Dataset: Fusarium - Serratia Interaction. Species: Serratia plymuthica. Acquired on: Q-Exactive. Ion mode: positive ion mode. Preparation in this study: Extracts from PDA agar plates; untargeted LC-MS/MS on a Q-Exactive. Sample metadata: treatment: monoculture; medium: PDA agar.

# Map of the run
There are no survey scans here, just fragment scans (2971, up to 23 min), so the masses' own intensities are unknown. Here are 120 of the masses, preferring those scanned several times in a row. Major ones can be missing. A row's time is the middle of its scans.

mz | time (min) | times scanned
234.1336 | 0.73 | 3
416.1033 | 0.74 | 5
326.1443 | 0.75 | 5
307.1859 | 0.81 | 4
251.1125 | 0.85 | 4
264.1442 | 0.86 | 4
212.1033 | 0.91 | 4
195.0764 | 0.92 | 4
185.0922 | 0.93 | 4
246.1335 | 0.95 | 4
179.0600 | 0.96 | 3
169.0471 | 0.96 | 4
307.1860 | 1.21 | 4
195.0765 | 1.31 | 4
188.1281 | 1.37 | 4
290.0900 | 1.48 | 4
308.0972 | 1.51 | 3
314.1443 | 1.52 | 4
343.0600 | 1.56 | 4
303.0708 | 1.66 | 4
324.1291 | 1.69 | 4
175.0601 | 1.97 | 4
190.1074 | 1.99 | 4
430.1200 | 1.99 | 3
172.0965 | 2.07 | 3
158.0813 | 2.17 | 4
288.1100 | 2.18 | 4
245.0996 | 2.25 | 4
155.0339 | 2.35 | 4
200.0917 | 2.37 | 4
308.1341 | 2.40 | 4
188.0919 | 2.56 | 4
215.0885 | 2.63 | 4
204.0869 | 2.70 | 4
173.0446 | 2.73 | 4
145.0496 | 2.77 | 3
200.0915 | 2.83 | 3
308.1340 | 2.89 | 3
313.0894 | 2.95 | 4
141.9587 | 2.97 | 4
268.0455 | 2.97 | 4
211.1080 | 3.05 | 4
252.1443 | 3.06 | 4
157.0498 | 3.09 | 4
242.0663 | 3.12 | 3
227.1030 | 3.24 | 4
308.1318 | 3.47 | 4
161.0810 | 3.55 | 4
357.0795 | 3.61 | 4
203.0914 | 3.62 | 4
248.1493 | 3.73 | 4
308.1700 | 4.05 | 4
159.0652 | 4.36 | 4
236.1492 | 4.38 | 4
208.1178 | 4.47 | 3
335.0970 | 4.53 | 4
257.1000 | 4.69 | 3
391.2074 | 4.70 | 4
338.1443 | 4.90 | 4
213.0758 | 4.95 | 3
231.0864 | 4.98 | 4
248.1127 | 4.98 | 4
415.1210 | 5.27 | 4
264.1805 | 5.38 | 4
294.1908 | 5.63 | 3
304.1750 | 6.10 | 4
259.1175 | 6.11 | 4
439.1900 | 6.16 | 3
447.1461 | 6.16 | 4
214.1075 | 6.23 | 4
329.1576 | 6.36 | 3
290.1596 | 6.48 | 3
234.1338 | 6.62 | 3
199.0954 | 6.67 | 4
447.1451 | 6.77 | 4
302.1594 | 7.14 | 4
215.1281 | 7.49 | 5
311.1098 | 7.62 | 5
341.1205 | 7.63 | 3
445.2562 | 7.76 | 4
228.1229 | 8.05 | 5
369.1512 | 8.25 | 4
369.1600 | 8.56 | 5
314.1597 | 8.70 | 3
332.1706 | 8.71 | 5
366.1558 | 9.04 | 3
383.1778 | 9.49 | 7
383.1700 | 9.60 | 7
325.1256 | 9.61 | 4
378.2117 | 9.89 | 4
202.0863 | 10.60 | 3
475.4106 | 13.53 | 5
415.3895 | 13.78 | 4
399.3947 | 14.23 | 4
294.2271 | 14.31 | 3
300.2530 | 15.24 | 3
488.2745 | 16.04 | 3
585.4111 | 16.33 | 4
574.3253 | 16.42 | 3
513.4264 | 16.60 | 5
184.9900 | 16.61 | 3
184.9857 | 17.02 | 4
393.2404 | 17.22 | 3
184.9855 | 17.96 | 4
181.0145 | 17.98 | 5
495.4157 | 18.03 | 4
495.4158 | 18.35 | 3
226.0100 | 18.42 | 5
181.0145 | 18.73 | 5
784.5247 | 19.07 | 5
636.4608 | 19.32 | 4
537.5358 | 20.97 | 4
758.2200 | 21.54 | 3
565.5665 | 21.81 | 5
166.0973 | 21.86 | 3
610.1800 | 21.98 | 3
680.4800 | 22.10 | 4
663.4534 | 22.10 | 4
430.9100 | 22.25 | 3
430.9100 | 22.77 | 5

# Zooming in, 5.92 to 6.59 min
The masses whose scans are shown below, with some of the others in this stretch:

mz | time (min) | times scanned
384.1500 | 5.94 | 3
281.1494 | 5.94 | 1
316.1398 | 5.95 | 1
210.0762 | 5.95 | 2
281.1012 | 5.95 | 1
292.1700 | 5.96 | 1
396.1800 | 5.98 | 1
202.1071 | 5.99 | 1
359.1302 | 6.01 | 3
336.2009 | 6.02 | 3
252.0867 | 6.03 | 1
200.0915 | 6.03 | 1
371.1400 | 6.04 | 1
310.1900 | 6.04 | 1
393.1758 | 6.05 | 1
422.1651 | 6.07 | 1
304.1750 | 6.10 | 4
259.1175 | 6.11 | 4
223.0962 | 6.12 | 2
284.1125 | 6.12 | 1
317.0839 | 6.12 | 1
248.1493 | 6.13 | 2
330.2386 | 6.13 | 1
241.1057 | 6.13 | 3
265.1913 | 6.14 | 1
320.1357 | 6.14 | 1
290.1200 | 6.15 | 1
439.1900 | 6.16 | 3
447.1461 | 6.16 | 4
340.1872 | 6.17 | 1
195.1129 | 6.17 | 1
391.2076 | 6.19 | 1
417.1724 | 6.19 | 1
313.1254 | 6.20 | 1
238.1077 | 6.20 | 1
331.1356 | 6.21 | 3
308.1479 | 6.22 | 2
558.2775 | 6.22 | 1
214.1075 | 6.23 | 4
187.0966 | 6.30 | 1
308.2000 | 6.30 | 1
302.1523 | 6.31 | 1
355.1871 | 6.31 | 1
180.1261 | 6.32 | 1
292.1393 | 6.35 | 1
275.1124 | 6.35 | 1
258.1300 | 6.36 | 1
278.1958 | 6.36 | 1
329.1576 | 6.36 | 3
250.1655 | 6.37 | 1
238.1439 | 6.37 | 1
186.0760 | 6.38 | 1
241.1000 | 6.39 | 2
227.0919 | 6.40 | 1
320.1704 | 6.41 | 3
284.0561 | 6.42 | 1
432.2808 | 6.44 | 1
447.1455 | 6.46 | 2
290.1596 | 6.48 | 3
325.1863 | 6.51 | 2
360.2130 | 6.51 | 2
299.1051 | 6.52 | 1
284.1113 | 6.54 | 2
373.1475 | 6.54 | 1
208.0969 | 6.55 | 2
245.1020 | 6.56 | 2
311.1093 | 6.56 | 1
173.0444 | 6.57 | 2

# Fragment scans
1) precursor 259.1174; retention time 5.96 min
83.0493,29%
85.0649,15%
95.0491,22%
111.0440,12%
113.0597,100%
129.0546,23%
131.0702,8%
Composition C12H19O6+; not identified further. (p = 1.00).
Assigned peaks:
- 83.0493: C5H7O+
- 85.0649: C5H9O+
- 95.0491: C6H7O+
- 111.0440: C6H7O2+
- 113.0597: C6H9O2+
- 129.0546: C6H9O3+
- 131.0702: C6H11O3+

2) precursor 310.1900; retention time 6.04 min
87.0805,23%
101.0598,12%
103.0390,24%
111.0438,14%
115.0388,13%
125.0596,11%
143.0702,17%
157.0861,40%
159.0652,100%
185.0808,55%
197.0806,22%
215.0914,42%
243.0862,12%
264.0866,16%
Low-mass fragments fit 103.0390 C4H7O3+, 101.0598 C5H9O2+, 87.0805 C5H11O+. No formula scored well. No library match.

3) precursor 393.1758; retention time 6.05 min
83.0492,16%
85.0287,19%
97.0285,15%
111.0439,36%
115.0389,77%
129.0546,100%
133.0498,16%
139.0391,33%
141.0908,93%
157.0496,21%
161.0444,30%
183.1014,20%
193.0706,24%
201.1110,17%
Best ion formula, uncertain: C17H29O10+. (p = 0.51).
Assigned peaks:
- 83.0492: C5H7O+
- 85.0287: C4H5O2+
- 97.0285: C5H5O2+
- 111.0439: C6H7O2+
- 115.0389: C5H7O3+
- 129.0546: C6H9O3+
- 133.0498: C5H9O4+
- 139.0391: C7H7O3+
- 141.0908: C8H13O2+
- 157.0496: C7H9O4+
- 161.0444: C6H9O5+
- 183.1014: C10H15O3+
- 193.0706: C7H13O6+

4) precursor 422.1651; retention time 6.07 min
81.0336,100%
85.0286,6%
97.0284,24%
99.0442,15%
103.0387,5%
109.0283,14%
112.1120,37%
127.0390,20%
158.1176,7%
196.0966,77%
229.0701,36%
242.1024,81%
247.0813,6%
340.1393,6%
Composition C17H28NO11+; not identified further. (p = 0.93).
Assigned peaks:
- 81.0336: C5H5O+
- 85.0286: C4H5O2+
- 97.0284: C5H5O2+
- 99.0442: C5H7O2+
- 103.0387: C4H7O3+
- 109.0283: C6H5O2+
- 112.1120: C7H14N+
- 127.0390: C6H7O3+
- 158.1176: C8H16NO2+
- 196.0966: C10H14NO3+
- 229.0701: C10H13O6+
- 242.1024: C11H16NO5+
- 247.0813: C10H15O7+
- 340.1393: C16H22NO7+

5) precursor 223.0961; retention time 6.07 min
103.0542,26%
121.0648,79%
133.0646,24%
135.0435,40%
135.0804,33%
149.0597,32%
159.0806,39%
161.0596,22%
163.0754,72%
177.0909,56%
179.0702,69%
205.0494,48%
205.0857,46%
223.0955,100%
Composition C12H15O4+; not identified further. (p = 1.00).
Assigned peaks:
- 103.0542: C8H7+
- 121.0648: C8H9O+
- 133.0646: C9H9O+ (C3H6O3 lost)
- 135.0435: C8H7O2+ (C4H8O2 lost)
- 135.0804: C9H11O+ (C3H4O3 lost)
- 149.0597: C9H9O2+ (C3H6O2 lost)
- 159.0806: C11H11O+ (CH2O2 + H2O lost)
- 161.0596: C10H9O2+ (C2H6O2 lost)
- 163.0754: C10H11O2+ (C2H4O2 lost)
- 177.0909: C11H13O2+ (CH2O2 lost)
- 179.0702: C10H11O3+ (C2H4O lost)
- 205.0857: C12H13O3+ (H2O lost)
- 223.0955: precursor

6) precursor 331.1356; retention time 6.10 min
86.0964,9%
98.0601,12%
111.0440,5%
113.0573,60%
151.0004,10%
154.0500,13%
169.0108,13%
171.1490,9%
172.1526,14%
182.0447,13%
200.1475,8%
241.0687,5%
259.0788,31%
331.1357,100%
Low-mass fragments fit 98.0601 C5H8NO+, 86.0964 C5H12N+. Often a marker: 86.0964 (leucine or isoleucine immonium); isomers are possible. No formula scored well. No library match.

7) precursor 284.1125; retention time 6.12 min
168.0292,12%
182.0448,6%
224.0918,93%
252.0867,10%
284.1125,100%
Ion C13H18NO6+, likely [M+H]+ of C13H17NO6; structure open. (p = 0.73).
Candidates for C13H17NO6 [M+H]+, with the chance of each:
- COC(=O)C(CC(C)C)NC(=O)c1cc(=O)c(O)co1 (in silico), p=0.12
- other, p=0.88
Assigned peaks:
- 168.0292: C7H6NO4+
- 182.0448: C8H8NO4+
- 224.0918: C11H14NO4+ (C2H4O2 lost)
- 252.0867: C12H14NO5+ (CH4O lost)
- 284.1125: precursor

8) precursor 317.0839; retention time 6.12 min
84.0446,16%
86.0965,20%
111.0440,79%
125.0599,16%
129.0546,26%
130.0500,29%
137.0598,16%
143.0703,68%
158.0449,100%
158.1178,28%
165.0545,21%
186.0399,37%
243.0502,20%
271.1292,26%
Low-mass fragments fit 143.0703 C7H11O3+, 130.0500 C5H8NO3+, 125.0599 C7H9O2+, 86.0965 C5H12N+, 84.0446 C4H6NO+. Often a marker: 86.0965 (leucine or isoleucine immonium), 84.0446 (glutamate or glutamine fragment); isomers are possible. No formula scored well. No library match.

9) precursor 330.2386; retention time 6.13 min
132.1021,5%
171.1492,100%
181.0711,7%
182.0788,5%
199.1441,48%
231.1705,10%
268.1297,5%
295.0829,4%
Ion C16H32N3O4+, likely [M+H]+ of C16H31N3O4; structure open. (p = 0.98).
Candidates for C16H31N3O4 [M+H]+, with the chance of each:
- Val-Val-Ile, CCC(C)C(NC(=O)C(NC(=O)C(N)C(C)C)C(C)C)C(=O)O, p=0.25
- Val-Val-Leu, CC(C)CC(NC(=O)C(NC(=O)C(N)C(C)C)C(C)C)C(=O)O, p=0.16
- other, p=0.59
Assigned peaks:
- 132.1021: C6H14NO2+
- 171.1492: C9H19N2O+
- 199.1441: C10H19N2O2+
- 231.1705: C11H23N2O3+ (C5H9NO lost)

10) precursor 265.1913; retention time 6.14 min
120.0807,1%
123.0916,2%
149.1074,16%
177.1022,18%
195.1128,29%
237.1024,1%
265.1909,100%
Composition C15H25N2O2+; not identified further. (p = 0.99).
Assigned peaks:
- 120.0807: C8H10N+
- 123.0916: C7H11N2+
- 149.1074: C9H13N2+
- 177.1022: C10H13N2O+ (C5H12O lost)
- 195.1128: C10H15N2O2+ (C5H10 lost)
- 265.1909: precursor

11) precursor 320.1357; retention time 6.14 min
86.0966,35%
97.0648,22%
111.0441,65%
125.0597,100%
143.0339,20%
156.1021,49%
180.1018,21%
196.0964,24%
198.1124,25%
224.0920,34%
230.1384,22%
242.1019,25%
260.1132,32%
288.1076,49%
Ion C13H22NO8+, likely [M+H]+ of C13H21NO8; structure open. (p = 0.98). Class: Carboxylic acids and derivatives.
Assigned peaks:
- 86.0966: C5H12N+
- 97.0648: C6H9O+
- 111.0441: C6H7O2+
- 125.0597: C7H9O2+
- 143.0339: C6H7O4+
- 156.1021: C8H14NO2+
- 180.1018: C10H14NO2+
- 196.0964: C10H14NO3+
- 198.1124: C10H16NO3+
- 224.0920: C11H14NO4+
- 230.1384: C11H20NO4+ (C2H2O4 lost)
- 242.1019: C11H16NO5+ (C2H6O3 lost)
- 260.1132: C11H18NO6+ (C2H4O2 lost)
- 288.1076: C12H18NO7+ (CH4O lost)

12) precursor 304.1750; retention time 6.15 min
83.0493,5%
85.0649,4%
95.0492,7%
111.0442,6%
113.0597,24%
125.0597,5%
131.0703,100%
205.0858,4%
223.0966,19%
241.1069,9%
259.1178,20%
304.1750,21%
Ion C14H26NO6+, likely [M+NH4]+ of C14H22O6; structure open. (p = 0.74).
Assigned peaks:
- 83.0493: C5H7O+
- 85.0649: C5H9O+
- 95.0492: C6H7O+
- 111.0442: C6H7O2+
- 113.0597: C6H9O2+
- 125.0597: C7H9O2+
- 131.0703: C6H11O3+
- 205.0858: C12H13O3+
- 223.0966: C12H15O4+
- 241.1069: C12H17O5+
- 259.1178: C12H19O6+ (C2H7N lost)
- 304.1750: precursor

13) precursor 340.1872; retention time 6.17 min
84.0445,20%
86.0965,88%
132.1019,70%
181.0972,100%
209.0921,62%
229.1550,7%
Ion C16H26N3O5+, likely [M+H]+ of C16H25N3O5; structure open. (p = 0.74).
Candidates for C16H25N3O5 [M+H]+, with the chance of each:
- CC(C)CC(NC(=O)C1CCCN1C(=O)C1CCC(=O)N1)C(=O)O (in silico), p=0.08
- CCC(C)C(NC(=O)C1CCCN1C(=O)C1CCC(=O)N1)C(=O)O (in silico), p=0.06
- other, p=0.86
Assigned peaks:
- 84.0445: C4H6NO+
- 86.0965: C5H12N+
- 132.1019: C6H14NO2+
- 181.0972: C9H13N2O2+
- 209.0921: C10H13N2O3+
- 229.1550: C11H21N2O3+

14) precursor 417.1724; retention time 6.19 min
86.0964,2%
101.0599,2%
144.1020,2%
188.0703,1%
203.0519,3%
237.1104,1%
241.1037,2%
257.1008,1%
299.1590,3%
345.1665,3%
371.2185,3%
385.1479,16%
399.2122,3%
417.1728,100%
Low-mass fragments fit 144.1020 C7H14NO2+, 101.0599 C5H9O2+, 86.0964 C5H12N+. No formula scored well. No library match.

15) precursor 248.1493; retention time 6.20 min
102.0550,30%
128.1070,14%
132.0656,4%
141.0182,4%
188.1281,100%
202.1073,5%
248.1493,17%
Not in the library, but it fragments like a known compound (CC(C)CC(NC(C(=O)O)C(C)O)C(=O)O) offset by +14.0157 = +CH2. That gives C11H21NO5 ([M+H]+). Treat the relationship as a lead only.
Assigned peaks:
- 102.0550: C4H8NO2+
- 128.1070: C7H14NO+
- 132.0656: C5H10NO3+
- 188.1281: C9H18NO3+ (C2H4O2 lost)
- 202.1073: C9H16NO4+ (C2H6O lost)
- 248.1493: precursor

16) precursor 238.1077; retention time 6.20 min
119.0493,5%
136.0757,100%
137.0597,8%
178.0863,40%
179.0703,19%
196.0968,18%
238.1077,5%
[M+H]+ of C12H15NO4; best candidate, uncertain: methyl (2S)-2-acetamido-3-(4-hydroxyphenyl)propanoate, COC(=O)C(Cc1ccc(O)cc1)NC(C)=O. (p = 0.64).
Candidates for C12H15NO4 [M+H]+, with the chance of each:
- methyl (2S)-2-acetamido-3-(4-hydroxyphenyl)propanoate, COC(=O)C(Cc1ccc(O)cc1)NC(C)=O, p=0.64
- other, p=0.36
Assigned peaks:
- 119.0493: C8H7O+
- 136.0757: C8H10NO+
- 137.0597: C8H9O2+
- 178.0863: C10H12NO2+ (C2H4O2 lost)
- 179.0703: C10H11O3+ (C2H5NO lost)
- 196.0968: C10H14NO3+ (C2H2O lost)
- 238.1077: precursor

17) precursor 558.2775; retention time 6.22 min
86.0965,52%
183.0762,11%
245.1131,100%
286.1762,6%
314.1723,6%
Ion C24H40N5O10+, likely [M+H]+ of C24H39N5O10; structure open. (p = 0.98). Class: Polypeptides.
Assigned peaks:
- 86.0965: C5H12N+
- 183.0762: C8H11N2O3+
- 245.1131: C10H17N2O5+
- 286.1762: C13H24N3O4+

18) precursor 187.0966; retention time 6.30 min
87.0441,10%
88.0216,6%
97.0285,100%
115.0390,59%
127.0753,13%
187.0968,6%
Composition C9H15O4+; not identified further. (p = 0.99).
Assigned peaks:
- 87.0441: C4H7O2+
- 97.0285: C5H5O2+ (C4H10O2 lost)
- 115.0390: C5H7O3+ (C4H8O lost)
- 127.0753: C7H11O2+ (C2H4O2 lost)
- 187.0968: precursor

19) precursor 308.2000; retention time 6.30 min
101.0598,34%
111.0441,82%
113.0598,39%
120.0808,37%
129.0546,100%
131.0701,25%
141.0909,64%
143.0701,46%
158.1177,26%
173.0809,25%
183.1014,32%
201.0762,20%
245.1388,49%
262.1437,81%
Low-mass fragments fit 158.1177 C8H16NO2+, 120.0808 C8H10N+, 101.0598 C5H9O2+. Often a marker: 120.0808 (phenylalanine immonium); isomers are possible. No formula scored well. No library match.

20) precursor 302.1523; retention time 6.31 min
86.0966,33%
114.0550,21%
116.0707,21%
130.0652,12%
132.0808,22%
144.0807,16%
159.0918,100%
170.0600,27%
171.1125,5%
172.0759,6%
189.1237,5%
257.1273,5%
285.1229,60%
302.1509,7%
[M+H]+ of C16H19N3O3: trp-pro, NC(Cc1c[nH]c2ccccc12)C(=O)N1CCCC1C(=O)O, or an isomer much like it. (p = 0.91).
Assigned peaks:
- 86.0966: C5H12N+
- 114.0550: C5H8NO2+
- 116.0707: C5H10NO2+
- 130.0652: C9H8N+
- 132.0808: C9H10N+
- 144.0807: C10H10N+
- 159.0918: C10H11N2+
- 170.0600: C11H8NO+
- 171.1125: C8H15N2O2+
- 172.0759: C11H10NO+
- 257.1273: C15H17N2O2+ (CH3NO lost)
- 285.1229: C16H17N2O3+ (NH3 lost)
- 302.1509: precursor

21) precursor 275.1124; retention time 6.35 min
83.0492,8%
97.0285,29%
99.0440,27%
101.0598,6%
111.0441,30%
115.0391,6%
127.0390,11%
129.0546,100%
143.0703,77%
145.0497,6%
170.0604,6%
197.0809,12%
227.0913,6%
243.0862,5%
Composition C12H19O7+; not identified further. (p = 1.00).
Assigned peaks:
- 83.0492: C5H7O+
- 97.0285: C5H5O2+
- 99.0440: C5H7O2+
- 101.0598: C5H9O2+
- 111.0441: C6H7O2+
- 115.0391: C5H7O3+
- 127.0390: C6H7O3+
- 129.0546: C6H9O3+
- 143.0703: C7H11O3+
- 145.0497: C6H9O4+
- 197.0809: C10H13O4+ (C2H6O3 lost)
- 227.0913: C11H15O5+ (CH4O2 lost)
- 243.0862: C11H15O6+ (CH4O lost)

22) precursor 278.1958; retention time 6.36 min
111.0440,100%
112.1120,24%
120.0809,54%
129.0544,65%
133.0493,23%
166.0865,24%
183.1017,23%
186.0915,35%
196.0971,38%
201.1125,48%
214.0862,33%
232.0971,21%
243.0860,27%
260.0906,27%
Best ion formula, uncertain: C13H28NO5+. (p = 0.60).
Candidates for C13H24O5 [M+NH4]+, with the chance of each:
- 6-(7-hydroxyheptoxy)-6-oxohexanoic acid, O=C(O)CCCCC(=O)OCCCCCCCO, p=0.14
- 6-(6-hydroxyheptoxy)-6-oxohexanoic acid, CC(O)CCCCCOC(=O)CCCCC(=O)O, p=0.03
- other, p=0.83
Assigned peaks:
- 111.0440: C6H7O2+
- 112.1120: C7H14N+
- 120.0809: C8H10N+
- 129.0544: C6H9O3+
- 133.0493: C5H9O4+
- 183.1017: C10H15O3+
- 201.1125: C10H17O4+

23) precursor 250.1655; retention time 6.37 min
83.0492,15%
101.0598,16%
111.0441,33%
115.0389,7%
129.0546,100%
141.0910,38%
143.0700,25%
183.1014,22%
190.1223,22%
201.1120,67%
Ion C11H24NO5+, likely [M+NH4]+ of C11H20O5; structure open. (p = 0.96).
Assigned peaks:
- 83.0492: C5H7O+
- 101.0598: C5H9O2+
- 111.0441: C6H7O2+
- 115.0389: C5H7O3+
- 129.0546: C6H9O3+
- 141.0910: C8H13O2+
- 183.1014: C10H15O3+
- 201.1120: C10H17O4+

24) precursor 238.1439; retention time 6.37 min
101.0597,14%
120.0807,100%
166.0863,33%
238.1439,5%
Ion C13H20NO3+, likely [M+H]+ of C13H19NO3; structure open. (p = 0.96).
Assigned peaks:
- 101.0597: C5H9O2+
- 120.0807: C8H10N+
- 166.0863: C9H12NO2+ (C4H8O lost)
- 238.1439: precursor

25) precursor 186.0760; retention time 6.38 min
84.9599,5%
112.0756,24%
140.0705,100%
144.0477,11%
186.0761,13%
Ion C8H12NO4+, likely [M+H]+ of C8H11NO4; structure open. (p = 0.90). Class: Carboxylic acids and derivatives.
Assigned peaks:
- 112.0756: C6H10NO+ (C2H2O3 lost)
- 140.0705: C7H10NO2+ (CH2O2 lost)
- 186.0761: precursor

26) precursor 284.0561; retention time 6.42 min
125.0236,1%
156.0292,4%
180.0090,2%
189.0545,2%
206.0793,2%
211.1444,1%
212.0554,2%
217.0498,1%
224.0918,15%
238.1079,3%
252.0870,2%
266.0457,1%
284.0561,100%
Likely calcium adduct ion: CaC8H19NO5Cl+. (p = 0.56)

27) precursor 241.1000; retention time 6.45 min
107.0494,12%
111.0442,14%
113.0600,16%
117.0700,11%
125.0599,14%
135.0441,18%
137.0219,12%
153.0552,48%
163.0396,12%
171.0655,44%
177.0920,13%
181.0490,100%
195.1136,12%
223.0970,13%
Low-mass fragments fit 125.0599 C7H9O2+, 117.0700 C9H9+, 113.0600 C6H9O2+, 111.0442 C6H7O2+, 107.0494 C7H7O+. No formula scored well. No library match.

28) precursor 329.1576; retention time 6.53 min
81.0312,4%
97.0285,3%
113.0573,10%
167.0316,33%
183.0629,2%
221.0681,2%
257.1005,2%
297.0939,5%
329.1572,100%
Best ion formula, uncertain: C14H26NaO7+. (p = 0.61).
Assigned peaks:
- 81.0312: C3H6NaO+
- 97.0285: C5H5O2+
- 113.0573: C4H10NaO2+
- 167.0316: C6H8NaO4+
- 183.0629: C7H12NaO4+
- 257.1005: C10H18NaO6+ (C4H8O lost)
- 329.1572: precursor

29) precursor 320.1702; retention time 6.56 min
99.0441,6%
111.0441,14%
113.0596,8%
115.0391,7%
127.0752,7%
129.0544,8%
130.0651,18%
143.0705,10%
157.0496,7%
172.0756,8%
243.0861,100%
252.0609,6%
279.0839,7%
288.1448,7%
Composition C14H26NO7+; not identified further. (p = 0.98).
Assigned peaks:
- 99.0441: C5H7O2+
- 111.0441: C6H7O2+
- 113.0596: C6H9O2+
- 115.0391: C5H7O3+
- 127.0752: C7H11O2+
- 129.0544: C6H9O3+
- 143.0705: C7H11O3+
- 157.0496: C7H9O4+
- 172.0756: C11H10NO+
- 243.0861: C11H15O6+
- 288.1448: C13H22NO6+ (CH4O lost)

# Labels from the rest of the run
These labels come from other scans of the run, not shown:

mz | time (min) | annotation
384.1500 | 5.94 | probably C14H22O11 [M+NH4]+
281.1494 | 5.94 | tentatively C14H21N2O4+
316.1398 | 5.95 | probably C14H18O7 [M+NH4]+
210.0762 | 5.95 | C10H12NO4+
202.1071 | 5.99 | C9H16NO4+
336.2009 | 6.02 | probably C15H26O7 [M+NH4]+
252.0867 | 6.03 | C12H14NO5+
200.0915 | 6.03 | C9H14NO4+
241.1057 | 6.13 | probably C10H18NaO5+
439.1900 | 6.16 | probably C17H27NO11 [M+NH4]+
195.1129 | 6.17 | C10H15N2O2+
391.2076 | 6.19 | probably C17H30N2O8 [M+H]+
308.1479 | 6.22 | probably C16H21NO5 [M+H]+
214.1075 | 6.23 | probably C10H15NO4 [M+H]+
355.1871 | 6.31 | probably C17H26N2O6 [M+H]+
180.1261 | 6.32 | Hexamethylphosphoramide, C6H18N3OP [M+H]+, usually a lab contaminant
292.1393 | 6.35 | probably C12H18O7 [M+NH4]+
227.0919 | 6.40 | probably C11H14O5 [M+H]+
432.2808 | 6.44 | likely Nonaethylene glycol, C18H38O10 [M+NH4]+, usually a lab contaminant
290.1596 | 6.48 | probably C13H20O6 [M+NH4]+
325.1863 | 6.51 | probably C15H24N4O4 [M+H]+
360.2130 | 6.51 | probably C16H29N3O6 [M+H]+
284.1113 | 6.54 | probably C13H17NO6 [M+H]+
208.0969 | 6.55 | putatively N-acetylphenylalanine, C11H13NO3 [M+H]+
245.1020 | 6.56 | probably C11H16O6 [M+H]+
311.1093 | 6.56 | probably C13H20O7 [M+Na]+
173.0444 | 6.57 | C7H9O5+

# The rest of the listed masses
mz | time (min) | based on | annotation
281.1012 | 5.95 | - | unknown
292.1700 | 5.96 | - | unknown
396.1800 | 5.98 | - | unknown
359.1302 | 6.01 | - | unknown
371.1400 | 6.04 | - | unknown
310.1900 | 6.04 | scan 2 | unknown
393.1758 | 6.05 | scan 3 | tentatively C17H29O10+
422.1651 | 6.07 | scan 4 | C17H28NO11+
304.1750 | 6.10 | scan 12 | probably C14H22O6 [M+NH4]+
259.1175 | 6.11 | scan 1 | C12H19O6+
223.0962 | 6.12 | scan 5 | C12H15O4+
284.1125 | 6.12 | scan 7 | probably C13H17NO6 [M+H]+
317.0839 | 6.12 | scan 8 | unknown
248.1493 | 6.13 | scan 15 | probably C11H21NO5 [M+H]+
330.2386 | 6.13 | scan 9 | probably C16H31N3O4 [M+H]+
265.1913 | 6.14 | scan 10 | C15H25N2O2+
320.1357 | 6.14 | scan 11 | probably C13H21NO8 [M+H]+
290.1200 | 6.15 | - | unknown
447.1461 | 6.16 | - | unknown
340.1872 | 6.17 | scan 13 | probably C16H25N3O5 [M+H]+
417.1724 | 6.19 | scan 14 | unknown
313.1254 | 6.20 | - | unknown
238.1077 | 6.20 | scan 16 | tentatively methyl (2S)-2-acetamido-3-(4-hydroxyphenyl)propanoate, C12H15NO4 [M+H]+
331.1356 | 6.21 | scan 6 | unknown
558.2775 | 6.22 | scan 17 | probably C24H39N5O10 [M+H]+
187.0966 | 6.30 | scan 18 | C9H15O4+
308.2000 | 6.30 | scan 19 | unknown
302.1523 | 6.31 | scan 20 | trp-pro or an isomer, C16H19N3O3 [M+H]+
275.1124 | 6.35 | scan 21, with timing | probably [M+H]+ of the molecule that gives 292.1393 (C12H18O7)
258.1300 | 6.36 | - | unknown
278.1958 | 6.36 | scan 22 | tentatively C13H28NO5+
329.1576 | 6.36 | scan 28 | tentatively C14H26NaO7+
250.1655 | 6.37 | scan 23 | probably C11H20O5 [M+NH4]+
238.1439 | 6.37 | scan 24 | probably C13H19NO3 [M+H]+
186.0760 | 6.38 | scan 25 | probably C8H11NO4 [M+H]+
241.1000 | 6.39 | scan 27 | unknown
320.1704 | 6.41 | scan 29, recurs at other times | C14H26NO7+ (perhaps background, or a peak's tail)
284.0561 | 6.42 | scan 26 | probably a calcium adduct ion
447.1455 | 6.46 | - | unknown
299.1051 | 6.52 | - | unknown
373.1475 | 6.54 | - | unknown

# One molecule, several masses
- At 6.35 min, 2 masses probably come from one molecule, C12H18O7: 292.1393 [M+NH4]+ and 275.1124 [M+H]+.